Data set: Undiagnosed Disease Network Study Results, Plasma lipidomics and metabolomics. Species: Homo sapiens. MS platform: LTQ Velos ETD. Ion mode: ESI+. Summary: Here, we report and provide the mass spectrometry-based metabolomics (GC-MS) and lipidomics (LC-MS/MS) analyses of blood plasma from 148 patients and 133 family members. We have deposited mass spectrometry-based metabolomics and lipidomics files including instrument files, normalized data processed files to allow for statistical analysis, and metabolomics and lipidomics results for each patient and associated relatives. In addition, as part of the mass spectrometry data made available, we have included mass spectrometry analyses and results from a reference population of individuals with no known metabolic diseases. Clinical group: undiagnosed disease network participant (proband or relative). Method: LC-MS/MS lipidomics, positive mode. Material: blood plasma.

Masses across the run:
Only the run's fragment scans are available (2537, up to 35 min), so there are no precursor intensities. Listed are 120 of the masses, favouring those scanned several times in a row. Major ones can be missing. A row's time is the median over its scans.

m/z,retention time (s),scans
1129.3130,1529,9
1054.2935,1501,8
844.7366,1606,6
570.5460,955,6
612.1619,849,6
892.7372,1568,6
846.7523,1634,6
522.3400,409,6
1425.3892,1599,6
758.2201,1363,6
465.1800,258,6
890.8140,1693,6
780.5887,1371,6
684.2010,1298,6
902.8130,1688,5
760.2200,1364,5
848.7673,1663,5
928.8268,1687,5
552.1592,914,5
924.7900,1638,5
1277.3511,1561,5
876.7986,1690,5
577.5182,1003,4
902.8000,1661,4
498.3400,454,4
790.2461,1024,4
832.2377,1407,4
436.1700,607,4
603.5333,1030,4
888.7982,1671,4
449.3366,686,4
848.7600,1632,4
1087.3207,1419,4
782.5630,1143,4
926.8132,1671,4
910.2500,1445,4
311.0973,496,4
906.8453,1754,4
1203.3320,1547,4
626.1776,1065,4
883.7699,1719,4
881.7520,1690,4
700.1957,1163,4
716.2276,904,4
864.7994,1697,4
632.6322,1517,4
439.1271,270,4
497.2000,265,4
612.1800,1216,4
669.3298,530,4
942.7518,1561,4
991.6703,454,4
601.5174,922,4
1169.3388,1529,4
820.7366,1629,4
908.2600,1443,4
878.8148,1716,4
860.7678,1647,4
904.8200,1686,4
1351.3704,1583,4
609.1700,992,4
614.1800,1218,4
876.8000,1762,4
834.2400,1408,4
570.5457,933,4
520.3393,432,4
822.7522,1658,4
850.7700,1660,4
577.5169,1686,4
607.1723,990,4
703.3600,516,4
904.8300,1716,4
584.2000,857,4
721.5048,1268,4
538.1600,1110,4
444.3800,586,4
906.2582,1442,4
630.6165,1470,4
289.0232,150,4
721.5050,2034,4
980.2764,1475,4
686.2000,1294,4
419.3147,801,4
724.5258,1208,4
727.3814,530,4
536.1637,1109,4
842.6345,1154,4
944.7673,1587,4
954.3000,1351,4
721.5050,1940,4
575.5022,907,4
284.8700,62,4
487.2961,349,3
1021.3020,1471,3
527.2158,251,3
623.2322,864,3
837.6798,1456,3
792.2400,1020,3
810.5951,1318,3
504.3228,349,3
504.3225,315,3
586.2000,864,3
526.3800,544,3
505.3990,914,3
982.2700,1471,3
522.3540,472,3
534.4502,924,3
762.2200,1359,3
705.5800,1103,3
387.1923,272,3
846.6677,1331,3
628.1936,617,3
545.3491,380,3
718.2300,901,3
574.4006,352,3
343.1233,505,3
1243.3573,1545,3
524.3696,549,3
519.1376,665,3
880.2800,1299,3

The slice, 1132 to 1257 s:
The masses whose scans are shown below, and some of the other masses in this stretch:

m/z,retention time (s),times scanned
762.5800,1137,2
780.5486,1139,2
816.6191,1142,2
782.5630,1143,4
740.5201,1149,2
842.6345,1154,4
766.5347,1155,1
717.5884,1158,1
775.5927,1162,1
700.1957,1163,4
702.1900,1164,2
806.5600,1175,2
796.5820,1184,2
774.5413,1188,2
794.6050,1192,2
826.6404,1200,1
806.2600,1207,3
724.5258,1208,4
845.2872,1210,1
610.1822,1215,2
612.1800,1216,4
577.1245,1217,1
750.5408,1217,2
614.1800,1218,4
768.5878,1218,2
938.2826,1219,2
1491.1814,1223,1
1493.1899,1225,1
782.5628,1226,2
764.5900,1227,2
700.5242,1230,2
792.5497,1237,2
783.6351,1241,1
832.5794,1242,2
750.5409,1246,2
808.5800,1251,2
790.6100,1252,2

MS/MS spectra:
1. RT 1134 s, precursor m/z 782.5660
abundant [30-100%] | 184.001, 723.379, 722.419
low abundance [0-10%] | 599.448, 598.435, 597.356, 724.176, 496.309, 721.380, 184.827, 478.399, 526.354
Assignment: Ion formula probably C44H81NO8P+. This scan alone may not settle the call. Much of the strong signal is not assigned to this ion.

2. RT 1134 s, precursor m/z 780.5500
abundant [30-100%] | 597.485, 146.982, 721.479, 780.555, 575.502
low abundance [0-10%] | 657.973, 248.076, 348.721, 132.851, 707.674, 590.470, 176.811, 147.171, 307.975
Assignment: C42H80NNaO8P+; most likely C42H80NO8P as [M+Na]+. No structure assigned. Confidence 0.81. Class: Glycerophospholipids.
Annotated peaks:
- 146.982: C2H5NaO4P+
- 590.470: C36H65NO3P+
- 721.479: C39H71NaO8P+ (loss of C3H9N)
- 780.555: precursor

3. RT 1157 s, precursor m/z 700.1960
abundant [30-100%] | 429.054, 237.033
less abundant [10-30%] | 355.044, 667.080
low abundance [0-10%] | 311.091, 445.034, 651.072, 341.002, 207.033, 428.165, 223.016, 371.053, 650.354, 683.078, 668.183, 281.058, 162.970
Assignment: Likely siloxane background ion. This scan alone may not settle the call. Confidence 0.93.

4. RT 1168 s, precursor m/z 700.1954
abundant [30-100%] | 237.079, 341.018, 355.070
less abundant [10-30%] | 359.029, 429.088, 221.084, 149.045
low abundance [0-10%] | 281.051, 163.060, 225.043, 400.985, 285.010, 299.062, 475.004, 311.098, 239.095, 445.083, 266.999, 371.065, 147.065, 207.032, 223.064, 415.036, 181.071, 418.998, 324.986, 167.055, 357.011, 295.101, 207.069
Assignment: Likely siloxane background ion. Confidence 0.95.

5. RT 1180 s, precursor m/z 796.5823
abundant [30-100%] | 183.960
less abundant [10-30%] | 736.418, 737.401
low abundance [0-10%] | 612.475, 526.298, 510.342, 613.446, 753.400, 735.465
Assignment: Ion formula probably C45H83NO8P+. This scan alone may not settle the call. Much of the strong signal is not assigned to this ion.

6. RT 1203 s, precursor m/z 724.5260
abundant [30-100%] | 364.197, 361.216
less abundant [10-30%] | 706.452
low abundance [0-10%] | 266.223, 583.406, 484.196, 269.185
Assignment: Ion formula probably C41H75NO7P+. This scan alone may not settle the call.

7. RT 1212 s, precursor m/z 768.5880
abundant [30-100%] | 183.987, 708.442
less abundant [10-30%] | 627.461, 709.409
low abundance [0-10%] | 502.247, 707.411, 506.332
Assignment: Ion formula probably C44H83NO7P+. This scan alone may not settle the call.

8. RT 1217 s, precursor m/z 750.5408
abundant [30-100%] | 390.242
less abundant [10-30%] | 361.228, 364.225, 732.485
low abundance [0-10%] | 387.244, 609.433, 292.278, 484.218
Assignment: Probably PE 38:4, C43H78NO8P, as [M+H-H2O]+. Confidence 0.81.
Annotated peaks:
- 390.242: C26H32NO2+

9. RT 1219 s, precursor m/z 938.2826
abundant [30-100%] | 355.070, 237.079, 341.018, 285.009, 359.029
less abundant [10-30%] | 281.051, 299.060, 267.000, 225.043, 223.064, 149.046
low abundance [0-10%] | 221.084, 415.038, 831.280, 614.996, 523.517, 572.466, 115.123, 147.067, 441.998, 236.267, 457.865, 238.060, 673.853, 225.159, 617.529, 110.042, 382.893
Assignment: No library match. No formula scored well. Small ions: 149.046 C6H5N4O+, 115.123 C6H15N2+.

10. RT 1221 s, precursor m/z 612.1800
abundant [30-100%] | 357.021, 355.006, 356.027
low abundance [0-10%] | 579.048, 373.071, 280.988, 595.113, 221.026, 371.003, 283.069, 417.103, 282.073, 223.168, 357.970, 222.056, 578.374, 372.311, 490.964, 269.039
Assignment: Likely siloxane background ion. This scan alone may not settle the call. Confidence 0.93.

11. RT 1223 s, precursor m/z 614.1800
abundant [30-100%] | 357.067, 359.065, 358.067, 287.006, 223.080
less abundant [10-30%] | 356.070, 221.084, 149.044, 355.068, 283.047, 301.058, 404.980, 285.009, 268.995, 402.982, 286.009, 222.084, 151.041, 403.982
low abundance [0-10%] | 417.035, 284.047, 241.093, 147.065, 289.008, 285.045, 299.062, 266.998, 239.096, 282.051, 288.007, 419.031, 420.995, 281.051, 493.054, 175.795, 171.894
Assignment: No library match. No formula scored well. Small ions: 149.044 C5H9O5+, 147.065 C6H11O4+.

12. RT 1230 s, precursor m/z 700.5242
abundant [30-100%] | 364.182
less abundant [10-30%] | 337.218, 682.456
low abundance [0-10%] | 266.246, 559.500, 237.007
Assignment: Ion formula probably C39H75NO7P+. This scan alone may not settle the call.

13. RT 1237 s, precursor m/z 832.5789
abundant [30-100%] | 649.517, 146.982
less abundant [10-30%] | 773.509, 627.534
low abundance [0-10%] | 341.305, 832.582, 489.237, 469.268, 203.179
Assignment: A weak lead: PC 38:4, C46H84NO8P, [M+Na]+. Confidence 0.50.
Annotated peaks:
- 146.982: C2H5NaO4P+
- 341.305: C21H41O3+
- 489.237: C25H39NaO6P+
- 773.509: C43H75NaO8P+ (loss of C3H9N)
- 832.582: precursor

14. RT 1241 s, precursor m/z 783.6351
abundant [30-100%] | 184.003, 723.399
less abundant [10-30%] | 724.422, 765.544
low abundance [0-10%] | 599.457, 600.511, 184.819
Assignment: Ion formula probably C45H88N2O6P+. This scan alone may not settle the call.

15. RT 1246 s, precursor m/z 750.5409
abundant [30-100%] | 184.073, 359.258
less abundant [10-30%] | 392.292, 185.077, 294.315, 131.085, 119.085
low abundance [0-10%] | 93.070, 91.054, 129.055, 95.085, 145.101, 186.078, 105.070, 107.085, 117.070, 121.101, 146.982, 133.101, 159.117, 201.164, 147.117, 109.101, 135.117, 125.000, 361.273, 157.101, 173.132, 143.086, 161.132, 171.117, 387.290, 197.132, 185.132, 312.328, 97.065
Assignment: Ion formula probably C43H77NO7P+. Confidence 0.82. Class: Glycerophospholipids.
Annotated peaks:
- 91.054: C7H7+
- 93.070: C7H9+
- 95.085: C7H11+
- 105.070: C8H9+
- 107.085: C8H11+
- 117.070: C9H9+
- 119.085: C9H11+
- 121.101: C9H13+
- 129.055: C6H9O3+
- 131.085: C10H11+
- 133.101: C10H13+
- 145.101: C11H13+
- 147.117: C11H15+
- 159.117: C12H15+
- 184.073: C5H15NO4P+
- 201.164: C15H21+
- 294.315: C20H40N+
- 359.258: C23H35O3+
- 392.292: C20H43NO4P+

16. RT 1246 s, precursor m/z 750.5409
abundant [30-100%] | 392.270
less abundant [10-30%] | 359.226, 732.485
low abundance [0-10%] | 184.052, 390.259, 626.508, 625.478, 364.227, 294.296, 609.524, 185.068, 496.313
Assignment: Ion formula probably C43H77NO7P+. Confidence 0.81. Class: Glycerophospholipids. This scan alone may not settle the call.

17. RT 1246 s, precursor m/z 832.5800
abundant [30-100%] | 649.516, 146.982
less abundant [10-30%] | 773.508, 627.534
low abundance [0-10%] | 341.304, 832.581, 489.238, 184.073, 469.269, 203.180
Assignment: A weak lead: PC 38:4, C46H84NO8P, [M+Na]+. Confidence 0.50.
Annotated peaks:
- 146.982: C2H5NaO4P+
- 341.304: C21H41O3+
- 773.508: C43H75NaO8P+ (loss of C3H9N)
- 832.581: precursor

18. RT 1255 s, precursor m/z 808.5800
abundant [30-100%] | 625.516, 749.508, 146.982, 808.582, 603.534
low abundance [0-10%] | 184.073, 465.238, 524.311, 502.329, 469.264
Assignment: Ion formula probably C44H84NNaO8P+. Confidence 0.64. Class: Glycerophospholipids.
Annotated peaks:
- 146.982: C2H5NaO4P+
- 749.508: C41H75NaO8P+ (loss of C3H9N)
- 808.582: precursor

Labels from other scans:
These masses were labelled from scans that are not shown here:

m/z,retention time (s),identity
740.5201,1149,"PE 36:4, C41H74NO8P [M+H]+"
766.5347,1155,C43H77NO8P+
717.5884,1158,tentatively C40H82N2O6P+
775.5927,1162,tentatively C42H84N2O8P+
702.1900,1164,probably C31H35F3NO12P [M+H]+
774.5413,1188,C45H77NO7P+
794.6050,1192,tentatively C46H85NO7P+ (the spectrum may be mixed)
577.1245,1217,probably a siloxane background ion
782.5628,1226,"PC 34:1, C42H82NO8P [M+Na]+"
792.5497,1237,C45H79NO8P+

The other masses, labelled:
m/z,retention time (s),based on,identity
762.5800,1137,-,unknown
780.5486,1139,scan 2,probably C42H80NO8P [M+Na]+
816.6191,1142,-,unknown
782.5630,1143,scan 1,tentatively C44H81NO8P+ (the spectrum may be mixed)
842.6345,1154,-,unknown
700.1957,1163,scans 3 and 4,probably a siloxane background ion
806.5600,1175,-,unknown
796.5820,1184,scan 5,tentatively C45H83NO8P+ (the spectrum may be mixed)
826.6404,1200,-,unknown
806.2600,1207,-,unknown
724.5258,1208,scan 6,tentatively C41H75NO7P+
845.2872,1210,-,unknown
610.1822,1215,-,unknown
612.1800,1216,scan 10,probably a siloxane background ion
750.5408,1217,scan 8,"likely PE 38:4, C43H78NO8P [M+H-H2O]+"
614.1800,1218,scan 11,unknown
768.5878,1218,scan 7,tentatively C44H83NO7P+
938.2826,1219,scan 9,unknown
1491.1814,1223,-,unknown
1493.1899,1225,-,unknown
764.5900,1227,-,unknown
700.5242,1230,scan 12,tentatively C39H75NO7P+
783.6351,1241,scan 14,tentatively C45H88N2O6P+
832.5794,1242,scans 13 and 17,"tentatively PC 38:4, C46H84NO8P [M+Na]+"
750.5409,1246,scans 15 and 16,tentatively C43H77NO7P+
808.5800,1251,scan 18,tentatively C44H84NNaO8P+
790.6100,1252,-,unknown